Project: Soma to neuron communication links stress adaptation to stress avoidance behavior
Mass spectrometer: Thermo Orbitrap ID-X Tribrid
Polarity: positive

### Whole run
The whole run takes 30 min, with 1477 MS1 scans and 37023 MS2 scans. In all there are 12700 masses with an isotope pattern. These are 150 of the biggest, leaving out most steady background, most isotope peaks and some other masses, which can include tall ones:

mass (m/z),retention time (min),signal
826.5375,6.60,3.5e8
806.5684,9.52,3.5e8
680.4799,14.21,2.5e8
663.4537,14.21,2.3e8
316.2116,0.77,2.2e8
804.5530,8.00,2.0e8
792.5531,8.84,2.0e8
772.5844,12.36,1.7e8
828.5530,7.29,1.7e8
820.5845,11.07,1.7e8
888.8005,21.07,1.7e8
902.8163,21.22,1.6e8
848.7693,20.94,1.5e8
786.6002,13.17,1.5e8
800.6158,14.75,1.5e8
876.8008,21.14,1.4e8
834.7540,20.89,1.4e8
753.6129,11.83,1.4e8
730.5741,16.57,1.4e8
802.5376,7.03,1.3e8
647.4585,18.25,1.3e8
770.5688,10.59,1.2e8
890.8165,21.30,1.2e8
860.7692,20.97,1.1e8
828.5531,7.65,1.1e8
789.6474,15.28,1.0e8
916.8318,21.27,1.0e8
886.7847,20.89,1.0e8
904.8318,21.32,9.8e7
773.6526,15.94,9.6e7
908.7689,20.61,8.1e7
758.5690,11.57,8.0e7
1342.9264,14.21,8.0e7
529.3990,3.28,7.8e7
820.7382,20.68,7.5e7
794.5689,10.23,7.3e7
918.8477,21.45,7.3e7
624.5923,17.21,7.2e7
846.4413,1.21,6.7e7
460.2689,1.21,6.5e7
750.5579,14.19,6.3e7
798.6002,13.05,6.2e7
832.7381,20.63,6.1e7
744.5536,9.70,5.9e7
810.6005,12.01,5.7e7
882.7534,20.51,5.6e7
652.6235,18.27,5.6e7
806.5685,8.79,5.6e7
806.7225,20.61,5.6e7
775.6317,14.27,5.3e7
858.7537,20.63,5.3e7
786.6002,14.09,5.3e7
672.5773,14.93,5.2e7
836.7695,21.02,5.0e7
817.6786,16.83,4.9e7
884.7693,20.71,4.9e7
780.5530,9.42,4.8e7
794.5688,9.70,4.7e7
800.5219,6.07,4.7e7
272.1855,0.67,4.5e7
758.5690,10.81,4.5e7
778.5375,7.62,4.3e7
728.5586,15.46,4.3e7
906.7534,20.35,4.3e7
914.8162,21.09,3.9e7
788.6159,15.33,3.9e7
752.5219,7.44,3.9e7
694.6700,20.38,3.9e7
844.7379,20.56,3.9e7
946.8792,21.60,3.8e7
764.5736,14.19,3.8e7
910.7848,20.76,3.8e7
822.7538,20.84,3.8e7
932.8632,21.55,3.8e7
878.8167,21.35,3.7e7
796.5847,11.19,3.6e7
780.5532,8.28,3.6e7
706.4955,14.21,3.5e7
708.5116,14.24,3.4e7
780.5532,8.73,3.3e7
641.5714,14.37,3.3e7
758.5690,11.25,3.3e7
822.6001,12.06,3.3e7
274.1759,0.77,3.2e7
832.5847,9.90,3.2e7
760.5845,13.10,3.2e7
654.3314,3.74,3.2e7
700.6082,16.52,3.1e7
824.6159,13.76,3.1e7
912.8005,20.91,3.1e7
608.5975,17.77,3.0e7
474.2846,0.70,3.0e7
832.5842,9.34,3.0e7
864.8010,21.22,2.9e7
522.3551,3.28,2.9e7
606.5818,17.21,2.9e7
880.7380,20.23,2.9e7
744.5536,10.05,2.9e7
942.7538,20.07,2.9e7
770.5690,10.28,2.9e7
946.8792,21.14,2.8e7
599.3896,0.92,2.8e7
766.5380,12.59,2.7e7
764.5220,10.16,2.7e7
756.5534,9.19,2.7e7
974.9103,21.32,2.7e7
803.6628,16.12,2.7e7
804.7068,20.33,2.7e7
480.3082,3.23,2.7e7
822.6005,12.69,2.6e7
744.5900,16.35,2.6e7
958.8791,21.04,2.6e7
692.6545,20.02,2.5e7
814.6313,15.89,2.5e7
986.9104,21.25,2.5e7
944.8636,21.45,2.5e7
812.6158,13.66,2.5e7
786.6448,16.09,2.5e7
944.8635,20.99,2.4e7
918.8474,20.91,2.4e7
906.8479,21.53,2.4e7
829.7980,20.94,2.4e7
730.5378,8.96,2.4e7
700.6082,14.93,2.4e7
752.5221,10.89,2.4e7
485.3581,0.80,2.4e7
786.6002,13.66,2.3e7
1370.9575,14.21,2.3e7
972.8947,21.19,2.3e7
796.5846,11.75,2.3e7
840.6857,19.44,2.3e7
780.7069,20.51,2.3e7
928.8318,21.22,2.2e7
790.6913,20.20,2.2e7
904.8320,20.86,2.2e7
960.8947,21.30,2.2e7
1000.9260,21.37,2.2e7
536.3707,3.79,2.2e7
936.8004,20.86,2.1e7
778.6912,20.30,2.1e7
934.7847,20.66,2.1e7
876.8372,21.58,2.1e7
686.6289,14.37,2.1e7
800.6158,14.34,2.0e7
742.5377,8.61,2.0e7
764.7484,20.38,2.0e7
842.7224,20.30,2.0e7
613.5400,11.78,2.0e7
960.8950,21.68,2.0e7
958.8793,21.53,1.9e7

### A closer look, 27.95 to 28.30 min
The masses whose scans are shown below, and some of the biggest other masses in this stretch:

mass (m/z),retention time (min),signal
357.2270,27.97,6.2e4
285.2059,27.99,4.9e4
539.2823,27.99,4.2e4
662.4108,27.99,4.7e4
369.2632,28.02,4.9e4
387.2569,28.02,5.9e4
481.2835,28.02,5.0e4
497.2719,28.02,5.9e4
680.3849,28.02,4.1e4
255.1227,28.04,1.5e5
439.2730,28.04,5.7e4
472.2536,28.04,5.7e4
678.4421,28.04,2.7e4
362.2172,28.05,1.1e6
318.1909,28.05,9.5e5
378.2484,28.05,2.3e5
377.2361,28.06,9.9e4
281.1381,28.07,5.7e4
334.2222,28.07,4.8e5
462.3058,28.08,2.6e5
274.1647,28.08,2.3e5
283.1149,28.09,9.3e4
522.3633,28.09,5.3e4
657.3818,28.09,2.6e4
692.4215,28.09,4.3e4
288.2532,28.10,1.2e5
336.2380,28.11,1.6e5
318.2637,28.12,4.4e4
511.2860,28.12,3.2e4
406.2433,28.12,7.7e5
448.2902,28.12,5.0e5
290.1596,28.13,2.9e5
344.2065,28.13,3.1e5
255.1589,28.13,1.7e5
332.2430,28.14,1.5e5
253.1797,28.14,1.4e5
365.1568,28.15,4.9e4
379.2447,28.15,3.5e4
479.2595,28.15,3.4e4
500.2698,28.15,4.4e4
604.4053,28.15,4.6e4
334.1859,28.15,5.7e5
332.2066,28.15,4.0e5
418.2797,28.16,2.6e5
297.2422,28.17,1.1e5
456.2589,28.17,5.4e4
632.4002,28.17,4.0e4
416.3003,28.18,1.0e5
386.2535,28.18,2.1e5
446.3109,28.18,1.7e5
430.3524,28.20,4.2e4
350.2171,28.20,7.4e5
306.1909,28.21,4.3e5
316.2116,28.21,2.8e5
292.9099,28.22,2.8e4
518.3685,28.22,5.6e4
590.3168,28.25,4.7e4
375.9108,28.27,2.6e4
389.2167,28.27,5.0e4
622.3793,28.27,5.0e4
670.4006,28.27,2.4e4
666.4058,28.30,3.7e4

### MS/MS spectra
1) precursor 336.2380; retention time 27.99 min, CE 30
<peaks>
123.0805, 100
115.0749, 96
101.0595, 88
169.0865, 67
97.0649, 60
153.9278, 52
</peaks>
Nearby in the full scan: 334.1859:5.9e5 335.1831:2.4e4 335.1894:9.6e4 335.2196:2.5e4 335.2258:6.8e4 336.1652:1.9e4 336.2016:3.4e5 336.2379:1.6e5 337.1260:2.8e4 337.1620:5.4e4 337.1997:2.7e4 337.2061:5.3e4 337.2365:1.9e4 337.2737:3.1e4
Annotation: The ion is C16H34NO6+. Confidence 0.98.
Fragment ions: 97.0649: C6H9O+ | 101.0595: C5H9O2+ | 115.0749: C6H11O2+ | 123.0805: C8H11O+ | 169.0865: C9H13O3+

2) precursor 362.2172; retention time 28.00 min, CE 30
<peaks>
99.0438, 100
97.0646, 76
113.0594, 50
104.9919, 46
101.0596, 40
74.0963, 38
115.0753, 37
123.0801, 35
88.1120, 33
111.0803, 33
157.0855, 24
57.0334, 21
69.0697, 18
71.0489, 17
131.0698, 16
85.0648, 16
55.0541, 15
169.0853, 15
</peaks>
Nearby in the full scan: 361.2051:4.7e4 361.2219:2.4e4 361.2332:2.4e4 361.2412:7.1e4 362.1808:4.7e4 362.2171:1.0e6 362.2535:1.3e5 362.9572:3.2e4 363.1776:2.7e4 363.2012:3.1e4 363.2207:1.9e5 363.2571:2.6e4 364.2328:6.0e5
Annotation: Tentative composition C17H32NO7+. Confidence 0.59.
Fragment ions: 55.0541: C4H7+ | 57.0334: C3H5O+ | 69.0697: C5H9+ | 71.0489: C4H7O+ | 85.0648: C5H9O+ | 97.0646: C6H9O+ | 99.0438: C5H7O2+ | 101.0596: C5H9O2+ | 111.0803: C7H11O+ | 113.0594: C6H9O2+ | 115.0753: C6H11O2+ | 123.0801: C8H11O+ | 131.0698: C6H11O3+ | 157.0855: C8H13O3+ | 169.0853: C9H13O3+ (loss of C8H19NO4)

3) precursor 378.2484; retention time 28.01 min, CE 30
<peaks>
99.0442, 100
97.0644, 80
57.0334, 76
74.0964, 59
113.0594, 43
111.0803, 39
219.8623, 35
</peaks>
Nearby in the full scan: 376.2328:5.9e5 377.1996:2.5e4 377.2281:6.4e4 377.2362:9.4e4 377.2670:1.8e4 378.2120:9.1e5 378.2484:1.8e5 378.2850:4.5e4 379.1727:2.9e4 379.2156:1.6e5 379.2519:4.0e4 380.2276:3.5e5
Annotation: The ion is C18H36NO7+. Confidence 0.96.
Fragment ions: 57.0334: C3H5O+ | 74.0964: C4H12N+ | 97.0644: C6H9O+ | 99.0442: C5H7O2+ | 111.0803: C7H11O+ | 113.0594: C6H9O2+

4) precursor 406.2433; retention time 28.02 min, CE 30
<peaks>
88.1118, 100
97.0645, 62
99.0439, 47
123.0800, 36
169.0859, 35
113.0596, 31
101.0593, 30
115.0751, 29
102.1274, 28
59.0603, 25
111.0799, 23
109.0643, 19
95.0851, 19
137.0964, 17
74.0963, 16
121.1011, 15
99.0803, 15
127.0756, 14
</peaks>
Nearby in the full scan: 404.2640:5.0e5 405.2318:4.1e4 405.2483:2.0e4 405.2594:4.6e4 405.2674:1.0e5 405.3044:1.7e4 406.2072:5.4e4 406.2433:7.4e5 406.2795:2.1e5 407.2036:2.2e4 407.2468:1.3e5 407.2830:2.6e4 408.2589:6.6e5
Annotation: Tentative composition C19H36NO8+. Confidence 0.76.
Fragment ions: 95.0851: C7H11+ | 97.0645: C6H9O+ | 99.0439: C5H7O2+ | 99.0803: C6H11O+ | 101.0593: C5H9O2+ | 109.0643: C7H9O+ | 111.0799: C7H11O+ | 113.0596: C6H9O2+ | 115.0751: C6H11O2+ | 121.1011: C9H13+ | 123.0800: C8H11O+ | 127.0756: C7H11O2+ | 137.0964: C9H13O+ | 169.0859: C9H13O3+

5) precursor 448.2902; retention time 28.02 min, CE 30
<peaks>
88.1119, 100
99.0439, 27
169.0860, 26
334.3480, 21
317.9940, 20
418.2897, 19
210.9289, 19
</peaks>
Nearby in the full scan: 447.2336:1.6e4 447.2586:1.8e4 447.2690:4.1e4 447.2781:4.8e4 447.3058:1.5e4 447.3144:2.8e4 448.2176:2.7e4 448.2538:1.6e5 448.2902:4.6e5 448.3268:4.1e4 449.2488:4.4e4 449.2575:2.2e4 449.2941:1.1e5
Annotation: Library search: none. Tentative formulas, best first: C22H42NO8+, score 0.57. Under C22H42NO8+: fragment formulas: 169.0860 C9H13O3+, 99.0439 C5H7O2+.

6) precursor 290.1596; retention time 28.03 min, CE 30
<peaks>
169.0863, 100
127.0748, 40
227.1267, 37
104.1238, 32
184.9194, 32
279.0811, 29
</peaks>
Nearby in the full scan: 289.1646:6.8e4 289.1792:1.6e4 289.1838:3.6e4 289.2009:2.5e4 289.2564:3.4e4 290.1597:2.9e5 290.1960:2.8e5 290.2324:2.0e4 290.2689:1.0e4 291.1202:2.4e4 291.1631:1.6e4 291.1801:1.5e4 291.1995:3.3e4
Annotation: C13H24NO6+; most likely C13H20O6 as [M+NH4]+. No structure assigned. Confidence 0.91.
Fragment ions: 127.0748: C7H11O2+ (loss of C6H13NO4) | 169.0863: C9H13O3+ (loss of C4H11NO3) | 227.1267: C12H19O4+ (loss of CH5NO2)

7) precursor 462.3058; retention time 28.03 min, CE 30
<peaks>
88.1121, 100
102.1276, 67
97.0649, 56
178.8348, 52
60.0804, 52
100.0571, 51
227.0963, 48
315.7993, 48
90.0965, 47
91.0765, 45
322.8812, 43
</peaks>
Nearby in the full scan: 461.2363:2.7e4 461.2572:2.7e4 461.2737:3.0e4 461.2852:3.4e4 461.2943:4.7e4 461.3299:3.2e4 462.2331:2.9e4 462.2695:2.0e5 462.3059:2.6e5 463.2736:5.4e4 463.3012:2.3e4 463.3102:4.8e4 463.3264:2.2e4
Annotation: Tentative composition C23H44NO8+. This ion alone may not settle the call. The spectrum may be mixed.

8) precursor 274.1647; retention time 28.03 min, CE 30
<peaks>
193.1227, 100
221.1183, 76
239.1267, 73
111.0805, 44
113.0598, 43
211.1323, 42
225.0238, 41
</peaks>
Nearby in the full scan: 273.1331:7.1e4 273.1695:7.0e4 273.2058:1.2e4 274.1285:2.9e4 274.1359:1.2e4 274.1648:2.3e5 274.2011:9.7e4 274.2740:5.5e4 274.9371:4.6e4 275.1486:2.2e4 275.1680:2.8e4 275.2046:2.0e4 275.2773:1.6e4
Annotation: C13H24NO5+; most likely C13H20O5 as [M+NH4]+. No structure assigned. Confidence 0.97.
Fragment ions: 111.0805: C7H11O+ (loss of C6H13NO4) | 113.0598: C6H9O2+ (loss of C7H15NO3) | 193.1227: C12H17O2+ | 211.1323: C12H19O3+ (loss of CH5NO2) | 239.1267: C13H19O4+ (loss of H2O + NH3)

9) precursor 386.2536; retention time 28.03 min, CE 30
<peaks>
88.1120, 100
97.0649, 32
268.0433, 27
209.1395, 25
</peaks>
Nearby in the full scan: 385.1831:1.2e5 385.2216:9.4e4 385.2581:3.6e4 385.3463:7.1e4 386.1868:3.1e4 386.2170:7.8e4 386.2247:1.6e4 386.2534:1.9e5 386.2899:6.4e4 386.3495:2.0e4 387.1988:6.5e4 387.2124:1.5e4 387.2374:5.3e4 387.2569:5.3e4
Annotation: Tentative composition C20H36NO6+. This scan alone may not settle the call. Confidence 0.88. The spectrum may be mixed.
Fragment ions: 97.0649: C6H9O+

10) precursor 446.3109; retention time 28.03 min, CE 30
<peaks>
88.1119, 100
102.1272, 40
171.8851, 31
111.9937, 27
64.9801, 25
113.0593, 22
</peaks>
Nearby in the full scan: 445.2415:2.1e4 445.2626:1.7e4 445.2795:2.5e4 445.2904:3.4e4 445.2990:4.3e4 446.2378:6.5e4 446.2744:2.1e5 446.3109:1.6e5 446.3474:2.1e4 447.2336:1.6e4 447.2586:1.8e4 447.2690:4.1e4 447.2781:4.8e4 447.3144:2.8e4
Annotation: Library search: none. No formula scored well. Fragments with one fitting formula: 113.0593 C6H9O2+, 102.1272 C6H16N+, 88.1119 C5H14N+. The spectrum may be mixed.

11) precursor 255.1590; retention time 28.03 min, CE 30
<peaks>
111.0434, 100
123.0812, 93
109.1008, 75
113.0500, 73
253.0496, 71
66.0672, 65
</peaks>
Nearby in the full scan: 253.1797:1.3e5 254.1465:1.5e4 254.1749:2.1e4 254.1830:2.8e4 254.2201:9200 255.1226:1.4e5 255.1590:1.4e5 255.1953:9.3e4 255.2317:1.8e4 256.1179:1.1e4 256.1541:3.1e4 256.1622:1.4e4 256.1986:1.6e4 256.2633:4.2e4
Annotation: Tentative composition C14H23O4+. This scan alone may not settle the call. Confidence 0.88. The spectrum may be mixed.
Fragment ions: 109.1008: C8H13+ (loss of C6H10O4) | 111.0434: C6H7O2+ (loss of C8H16O2) | 123.0812: C8H11O+ (loss of C6H12O3)

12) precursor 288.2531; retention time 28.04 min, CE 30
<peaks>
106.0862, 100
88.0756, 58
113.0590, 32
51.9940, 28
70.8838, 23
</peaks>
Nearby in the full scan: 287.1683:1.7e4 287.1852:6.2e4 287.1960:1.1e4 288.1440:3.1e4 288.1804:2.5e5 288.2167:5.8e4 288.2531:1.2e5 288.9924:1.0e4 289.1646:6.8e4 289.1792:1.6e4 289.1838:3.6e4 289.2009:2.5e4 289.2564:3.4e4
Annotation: C16H34NO3+; most likely C16H33NO3 as [M+H]+. No structure assigned. Confidence 0.85. The spectrum may be mixed.
Fragment ions: 51.9940: C3O+• | 88.0756: C4H10NO+ | 106.0862: C4H12NO2+ (loss of C12H22O) | 113.0590: C6H9O2+
Structure candidates for C16H33NO3 [M+H]+, most likely first: 0.32 Lauryl diethanolamide, CCCCCCCCCCCC(=O)N(CCO)CCO | 0.68 other

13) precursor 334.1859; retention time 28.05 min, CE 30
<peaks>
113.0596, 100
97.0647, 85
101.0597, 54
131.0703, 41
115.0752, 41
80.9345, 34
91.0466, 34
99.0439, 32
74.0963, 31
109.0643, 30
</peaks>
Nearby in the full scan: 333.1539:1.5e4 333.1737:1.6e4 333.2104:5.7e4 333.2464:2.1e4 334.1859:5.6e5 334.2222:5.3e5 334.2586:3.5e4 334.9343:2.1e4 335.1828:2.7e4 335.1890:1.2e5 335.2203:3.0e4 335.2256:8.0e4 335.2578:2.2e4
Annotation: The ion is C15H28NO7+. Confidence 0.97.
Fragment ions: 97.0647: C6H9O+ | 99.0439: C5H7O2+ | 101.0597: C5H9O2+ | 109.0643: C7H9O+ | 113.0596: C6H9O2+ | 115.0752: C6H11O2+ | 131.0703: C6H11O3+

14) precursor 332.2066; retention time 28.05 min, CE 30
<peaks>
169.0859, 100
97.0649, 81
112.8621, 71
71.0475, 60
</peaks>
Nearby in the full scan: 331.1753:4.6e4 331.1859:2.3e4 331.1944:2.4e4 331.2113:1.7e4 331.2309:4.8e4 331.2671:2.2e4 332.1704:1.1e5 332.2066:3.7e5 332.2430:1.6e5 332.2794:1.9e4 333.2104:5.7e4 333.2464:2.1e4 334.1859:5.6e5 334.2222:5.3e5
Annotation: Tentative composition C16H30NO6+. This scan alone may not settle the call. Confidence 0.87.
Fragment ions: 97.0649: C6H9O+ | 169.0859: C9H13O3+ (loss of C7H17NO3)
Structure candidates for C16H26O6 [M+NH4]+, most likely first: 0.07 methyl 6-(6-prop-2-enoyloxyhexanoyloxy)hexanoate, C=CC(=O)OCCCCCC(=O)OCCCCCC(=O)OC | 0.03 2-(2-methylbutanoyloxy)ethyl 6-prop-2-enoyloxyhexanoate, C=CC(=O)OCCCCCC(=O)OCCOC(=O)C(C)CC | 0.90 other

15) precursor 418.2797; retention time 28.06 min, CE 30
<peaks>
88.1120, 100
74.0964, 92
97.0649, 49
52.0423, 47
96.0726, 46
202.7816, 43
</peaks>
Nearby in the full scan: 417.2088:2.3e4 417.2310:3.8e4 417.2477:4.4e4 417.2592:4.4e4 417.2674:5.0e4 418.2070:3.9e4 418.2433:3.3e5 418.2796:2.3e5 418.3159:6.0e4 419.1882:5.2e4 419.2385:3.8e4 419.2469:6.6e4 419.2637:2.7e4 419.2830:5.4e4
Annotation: Tentative composition C21H40NO7+. Confidence 0.65. The spectrum may be mixed.
Fragment ions: 74.0964: C4H12N+ | 88.1120: C5H14N+ | 97.0649: C6H9O+

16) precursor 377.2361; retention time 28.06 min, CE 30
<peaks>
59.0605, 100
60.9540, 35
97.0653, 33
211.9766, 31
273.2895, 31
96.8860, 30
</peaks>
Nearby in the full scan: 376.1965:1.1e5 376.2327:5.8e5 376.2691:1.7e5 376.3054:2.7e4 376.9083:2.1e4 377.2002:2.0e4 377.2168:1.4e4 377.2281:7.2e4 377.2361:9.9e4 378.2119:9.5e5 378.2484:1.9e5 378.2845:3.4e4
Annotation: Tentative composition C18H34NO7+. What was isolated is the M+1 isotope of that ion. The spectrum may be mixed.

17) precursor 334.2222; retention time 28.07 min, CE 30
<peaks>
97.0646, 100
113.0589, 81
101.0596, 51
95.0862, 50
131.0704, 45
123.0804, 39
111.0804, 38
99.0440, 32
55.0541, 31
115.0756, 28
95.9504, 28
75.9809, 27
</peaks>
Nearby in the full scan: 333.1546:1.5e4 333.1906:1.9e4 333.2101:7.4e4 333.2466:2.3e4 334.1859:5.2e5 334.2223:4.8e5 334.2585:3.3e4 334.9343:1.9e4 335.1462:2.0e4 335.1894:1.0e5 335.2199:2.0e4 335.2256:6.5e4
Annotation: C16H32NO6+; most likely C16H28O6 as [M+NH4]+. No structure assigned. Confidence 0.74. The spectrum may be mixed.
Fragment ions: 55.0541: C4H7+ | 95.0862: C7H11+ | 97.0646: C6H9O+ | 99.0440: C5H7O2+ | 101.0596: C5H9O2+ | 111.0804: C7H11O+ | 113.0589: C6H9O2+ | 115.0756: C6H11O2+ | 123.0804: C8H11O+ | 131.0704: C6H11O3+

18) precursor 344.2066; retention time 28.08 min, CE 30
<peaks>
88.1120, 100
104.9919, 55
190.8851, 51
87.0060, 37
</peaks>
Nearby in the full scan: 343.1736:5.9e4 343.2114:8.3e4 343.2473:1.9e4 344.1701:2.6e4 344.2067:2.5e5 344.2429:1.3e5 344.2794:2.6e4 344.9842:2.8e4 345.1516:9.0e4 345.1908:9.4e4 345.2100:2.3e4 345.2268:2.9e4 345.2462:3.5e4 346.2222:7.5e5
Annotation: Tentative composition C17H30NO6+. This scan alone may not settle the call. Some main peaks are unassigned, so the spectrum may be mixed.

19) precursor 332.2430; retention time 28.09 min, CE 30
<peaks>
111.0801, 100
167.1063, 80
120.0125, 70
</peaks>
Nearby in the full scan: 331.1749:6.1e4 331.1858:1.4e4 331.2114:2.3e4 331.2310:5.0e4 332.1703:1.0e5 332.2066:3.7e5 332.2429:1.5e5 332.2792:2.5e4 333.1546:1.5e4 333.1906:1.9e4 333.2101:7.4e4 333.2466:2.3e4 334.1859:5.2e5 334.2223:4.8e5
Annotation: Tentative composition C17H34NO5+. This scan alone may not settle the call. Confidence 0.83. The spectrum may be mixed.
Fragment ions: 111.0801: C7H11O+ | 167.1063: C10H15O2+

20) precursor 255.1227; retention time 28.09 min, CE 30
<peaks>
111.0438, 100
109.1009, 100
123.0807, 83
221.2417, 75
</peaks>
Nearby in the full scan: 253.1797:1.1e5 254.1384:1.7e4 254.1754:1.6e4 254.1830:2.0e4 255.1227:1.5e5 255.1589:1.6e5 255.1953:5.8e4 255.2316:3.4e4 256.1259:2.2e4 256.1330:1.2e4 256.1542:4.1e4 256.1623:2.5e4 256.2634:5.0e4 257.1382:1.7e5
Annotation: Tentative composition C13H19O5+. Confidence 0.88. The spectrum may be mixed.
Fragment ions: 109.1009: C8H13+ (loss of C5H6O5) | 111.0438: C6H7O2+ (loss of C7H12O3) | 123.0807: C8H11O+ (loss of C5H8O4)

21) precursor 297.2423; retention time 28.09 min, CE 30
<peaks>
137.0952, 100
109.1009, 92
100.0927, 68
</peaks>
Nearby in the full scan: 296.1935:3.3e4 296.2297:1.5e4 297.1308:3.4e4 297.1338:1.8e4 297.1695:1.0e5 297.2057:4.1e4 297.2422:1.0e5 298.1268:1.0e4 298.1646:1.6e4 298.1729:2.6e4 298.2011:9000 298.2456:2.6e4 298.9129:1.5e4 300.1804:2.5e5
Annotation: The ion is C18H33O3+. Confidence 0.97.
Fragment ions: 109.1009: C8H13+ (loss of C10H20O3) | 137.0952: C9H13O+ (loss of C9H20O2)
Structure candidates for C18H32O3 [M+H]+, most likely first: 0.07 CC(C)=CCCC(C)=CCCC(C)(O)C1COC(C)(C)O1 | 0.05 3-(methoxymethyl)heptyl 3-(cyclohex-3-enyl)propanoate, CCCCC(CCOC(=O)CCC1CC=CCC1)COC | 0.88 other

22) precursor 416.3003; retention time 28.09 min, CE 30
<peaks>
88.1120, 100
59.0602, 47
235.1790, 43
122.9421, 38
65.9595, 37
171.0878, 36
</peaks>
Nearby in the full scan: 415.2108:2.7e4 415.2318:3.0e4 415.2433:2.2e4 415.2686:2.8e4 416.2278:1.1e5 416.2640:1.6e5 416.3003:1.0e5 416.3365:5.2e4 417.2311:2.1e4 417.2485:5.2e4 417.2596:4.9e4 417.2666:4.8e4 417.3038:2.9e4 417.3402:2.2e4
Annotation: Tentative composition C22H42NO6+. This scan alone may not settle the call. The spectrum may be mixed.

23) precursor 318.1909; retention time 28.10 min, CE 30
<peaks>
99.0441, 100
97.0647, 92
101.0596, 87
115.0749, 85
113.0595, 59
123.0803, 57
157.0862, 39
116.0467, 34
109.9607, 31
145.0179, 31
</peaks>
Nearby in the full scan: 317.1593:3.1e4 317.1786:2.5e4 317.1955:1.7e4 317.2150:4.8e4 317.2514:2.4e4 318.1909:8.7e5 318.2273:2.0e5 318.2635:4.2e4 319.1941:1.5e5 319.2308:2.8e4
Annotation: Tentative composition C15H28NO6+. Confidence 0.87.
Fragment ions: 97.0647: C6H9O+ | 99.0441: C5H7O2+ | 101.0596: C5H9O2+ | 113.0595: C6H9O2+ | 115.0749: C6H11O2+ | 123.0803: C8H11O+ (loss of C7H17NO5) | 157.0862: C8H13O3+ (loss of C7H15NO3)

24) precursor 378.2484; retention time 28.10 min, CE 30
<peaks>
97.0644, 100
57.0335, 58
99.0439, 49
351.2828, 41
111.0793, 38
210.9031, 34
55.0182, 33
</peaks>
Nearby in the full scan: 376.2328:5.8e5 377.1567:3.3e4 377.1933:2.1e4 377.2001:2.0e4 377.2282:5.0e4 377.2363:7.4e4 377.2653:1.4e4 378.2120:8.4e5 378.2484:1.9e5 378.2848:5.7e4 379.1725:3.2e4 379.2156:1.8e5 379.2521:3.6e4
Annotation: The ion is C18H36NO7+. Confidence 0.99.
Fragment ions: 55.0182: C3H3O+ | 57.0335: C3H5O+ | 97.0644: C6H9O+ | 99.0439: C5H7O2+ | 111.0793: C7H11O+

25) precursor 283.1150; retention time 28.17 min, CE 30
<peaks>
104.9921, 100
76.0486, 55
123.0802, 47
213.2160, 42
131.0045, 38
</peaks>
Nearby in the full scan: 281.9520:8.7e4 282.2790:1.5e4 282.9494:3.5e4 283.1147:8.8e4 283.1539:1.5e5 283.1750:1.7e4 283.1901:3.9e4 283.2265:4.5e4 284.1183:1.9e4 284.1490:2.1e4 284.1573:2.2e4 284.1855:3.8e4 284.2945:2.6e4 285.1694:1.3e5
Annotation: The ion is C12H20NaO6+. This ion alone may not settle the call. Some main peaks are unassigned, so the spectrum may be mixed. The spectrum may be mixed.

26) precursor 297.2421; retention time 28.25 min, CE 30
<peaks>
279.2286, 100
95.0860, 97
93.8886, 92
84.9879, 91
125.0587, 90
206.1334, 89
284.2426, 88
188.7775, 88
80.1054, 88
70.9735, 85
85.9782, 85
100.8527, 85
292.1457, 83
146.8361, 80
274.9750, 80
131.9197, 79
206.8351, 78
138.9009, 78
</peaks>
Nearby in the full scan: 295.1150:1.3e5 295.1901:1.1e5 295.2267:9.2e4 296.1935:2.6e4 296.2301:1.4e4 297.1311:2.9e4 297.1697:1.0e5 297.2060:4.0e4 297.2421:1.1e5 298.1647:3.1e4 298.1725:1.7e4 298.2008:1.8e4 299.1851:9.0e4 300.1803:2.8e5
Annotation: Tentative composition C18H33O3+. Some main peaks are unassigned, so the spectrum may be mixed. The spectrum may be mixed.

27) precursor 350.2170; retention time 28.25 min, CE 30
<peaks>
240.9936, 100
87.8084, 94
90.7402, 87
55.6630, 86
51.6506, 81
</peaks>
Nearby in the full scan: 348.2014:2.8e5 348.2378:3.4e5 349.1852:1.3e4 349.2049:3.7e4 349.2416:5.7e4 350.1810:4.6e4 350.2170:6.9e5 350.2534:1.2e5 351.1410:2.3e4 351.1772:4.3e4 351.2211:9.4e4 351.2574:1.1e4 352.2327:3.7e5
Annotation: The ion is C16H32NO7+. This scan alone may not settle the call. Some main peaks are unassigned, so the spectrum may be mixed.

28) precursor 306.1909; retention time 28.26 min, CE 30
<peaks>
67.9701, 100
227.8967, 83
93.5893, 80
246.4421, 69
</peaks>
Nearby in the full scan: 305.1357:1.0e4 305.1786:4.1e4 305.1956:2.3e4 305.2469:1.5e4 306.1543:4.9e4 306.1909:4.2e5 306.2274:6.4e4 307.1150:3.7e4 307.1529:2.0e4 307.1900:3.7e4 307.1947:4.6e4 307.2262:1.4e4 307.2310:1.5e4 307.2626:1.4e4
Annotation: Tentative composition C14H28NO6+. This scan alone may not settle the call. Some main peaks are unassigned, so the spectrum may be mixed.

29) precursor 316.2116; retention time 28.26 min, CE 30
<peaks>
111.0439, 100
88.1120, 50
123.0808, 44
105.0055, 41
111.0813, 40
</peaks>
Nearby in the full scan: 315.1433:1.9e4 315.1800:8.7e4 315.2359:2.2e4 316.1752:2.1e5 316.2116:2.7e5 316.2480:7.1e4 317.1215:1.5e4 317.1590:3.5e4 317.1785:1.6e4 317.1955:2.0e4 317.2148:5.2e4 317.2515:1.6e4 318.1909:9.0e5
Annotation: Tentative composition C16H30NO5+. Confidence 0.71. The spectrum may be mixed.
Fragment ions: 88.1120: C5H14N+ | 111.0439: C6H7O2+ | 123.0808: C8H11O+ (loss of C8H19NO4)

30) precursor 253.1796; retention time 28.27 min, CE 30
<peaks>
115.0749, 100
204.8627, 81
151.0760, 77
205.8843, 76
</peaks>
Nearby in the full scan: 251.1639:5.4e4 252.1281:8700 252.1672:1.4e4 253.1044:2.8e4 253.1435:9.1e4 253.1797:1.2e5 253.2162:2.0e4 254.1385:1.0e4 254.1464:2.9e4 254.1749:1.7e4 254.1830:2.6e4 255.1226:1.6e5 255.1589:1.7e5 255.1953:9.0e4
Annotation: Tentative composition C15H25O3+. Confidence 0.72. The spectrum may be mixed.
Fragment ions: 115.0749: C6H11O2+ (loss of C9H14O) | 151.0760: C9H11O2+ (loss of C6H14O)
Structure candidates for C15H24O3 [M+H]+, most likely first: 0.09 6-Myoporol, CC(C)CC(O)CC(C)CCC(=O)c1ccoc1 | 0.03 7-(3,4-dimethoxyphenyl)heptan-1-ol, COc1ccc(CCCCCCCO)cc1OC | 0.88 other

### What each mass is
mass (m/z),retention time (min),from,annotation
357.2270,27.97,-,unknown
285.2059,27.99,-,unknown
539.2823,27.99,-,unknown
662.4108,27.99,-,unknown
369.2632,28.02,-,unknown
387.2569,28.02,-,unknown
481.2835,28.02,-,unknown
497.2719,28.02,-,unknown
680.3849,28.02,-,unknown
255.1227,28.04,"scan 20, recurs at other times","tentatively C13H19O5+ (the spectrum may be mixed) (perhaps background, or a peak's tail)"
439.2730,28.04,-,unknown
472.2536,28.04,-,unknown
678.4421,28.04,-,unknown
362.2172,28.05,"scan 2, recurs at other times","tentatively C17H32NO7+ (perhaps background, or a peak's tail)"
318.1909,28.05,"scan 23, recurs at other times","tentatively C15H28NO6+ (perhaps background, or a peak's tail)"
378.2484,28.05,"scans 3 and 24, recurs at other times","C18H36NO7+ (perhaps background, or a peak's tail)"
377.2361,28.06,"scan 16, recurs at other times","perhaps an isotope peak of C18H34NO7+ (perhaps background, or a peak's tail)"
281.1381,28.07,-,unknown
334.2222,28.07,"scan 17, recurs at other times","probably C16H28O6 [M+NH4]+ (the spectrum may be mixed) (perhaps background, or a peak's tail)"
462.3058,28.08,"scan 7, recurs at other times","tentatively C23H44NO8+ (the spectrum may be mixed) (perhaps background, or a peak's tail)"
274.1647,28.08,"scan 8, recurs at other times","probably C13H20O5 [M+NH4]+ (perhaps background, or a peak's tail)"
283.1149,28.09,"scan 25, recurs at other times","probably C12H20NaO6+ (the spectrum may be mixed) (perhaps background, or a peak's tail)"
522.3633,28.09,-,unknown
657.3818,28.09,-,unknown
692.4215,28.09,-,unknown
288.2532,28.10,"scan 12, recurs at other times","probably C16H33NO3 [M+H]+ (the spectrum may be mixed) (perhaps background, or a peak's tail)"
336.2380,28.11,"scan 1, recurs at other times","C16H34NO6+ (perhaps background, or a peak's tail)"
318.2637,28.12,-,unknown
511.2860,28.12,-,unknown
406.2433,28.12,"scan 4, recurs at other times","tentatively C19H36NO8+ (perhaps background, or a peak's tail)"
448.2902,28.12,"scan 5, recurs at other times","unknown (perhaps background, or a peak's tail)"
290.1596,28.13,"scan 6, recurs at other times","probably C13H20O6 [M+NH4]+ (perhaps background, or a peak's tail)"
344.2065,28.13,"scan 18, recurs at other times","tentatively C17H30NO6+ (the spectrum may be mixed) (perhaps background, or a peak's tail)"
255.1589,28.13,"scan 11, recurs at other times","tentatively C14H23O4+ (the spectrum may be mixed) (perhaps background, or a peak's tail)"
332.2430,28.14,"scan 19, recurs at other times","tentatively C17H34NO5+ (the spectrum may be mixed) (perhaps background, or a peak's tail)"
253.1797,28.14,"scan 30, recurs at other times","tentatively C15H25O3+ (the spectrum may be mixed) (perhaps background, or a peak's tail)"
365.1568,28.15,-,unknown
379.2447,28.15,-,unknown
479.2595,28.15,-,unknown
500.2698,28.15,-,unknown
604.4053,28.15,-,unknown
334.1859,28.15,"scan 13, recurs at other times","C15H28NO7+ (perhaps background, or a peak's tail)"
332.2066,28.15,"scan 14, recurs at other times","tentatively C16H30NO6+ (perhaps background, or a peak's tail)"
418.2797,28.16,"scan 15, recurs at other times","tentatively C21H40NO7+ (the spectrum may be mixed) (perhaps background, or a peak's tail)"
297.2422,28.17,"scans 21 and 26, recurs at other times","C18H33O3+ (perhaps background, or a peak's tail)"
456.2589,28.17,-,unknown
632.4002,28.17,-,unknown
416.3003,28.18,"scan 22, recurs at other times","tentatively C22H42NO6+ (the spectrum may be mixed) (perhaps background, or a peak's tail)"
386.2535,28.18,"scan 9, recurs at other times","tentatively C20H36NO6+ (the spectrum may be mixed) (perhaps background, or a peak's tail)"
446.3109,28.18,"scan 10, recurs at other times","unknown (perhaps background, or a peak's tail)"
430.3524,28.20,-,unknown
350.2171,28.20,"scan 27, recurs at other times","probably C16H32NO7+ (the spectrum may be mixed) (perhaps background, or a peak's tail)"
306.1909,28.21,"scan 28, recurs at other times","tentatively C14H28NO6+ (the spectrum may be mixed) (perhaps background, or a peak's tail)"
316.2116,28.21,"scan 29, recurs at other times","tentatively C16H30NO5+ (the spectrum may be mixed) (perhaps background, or a peak's tail)"
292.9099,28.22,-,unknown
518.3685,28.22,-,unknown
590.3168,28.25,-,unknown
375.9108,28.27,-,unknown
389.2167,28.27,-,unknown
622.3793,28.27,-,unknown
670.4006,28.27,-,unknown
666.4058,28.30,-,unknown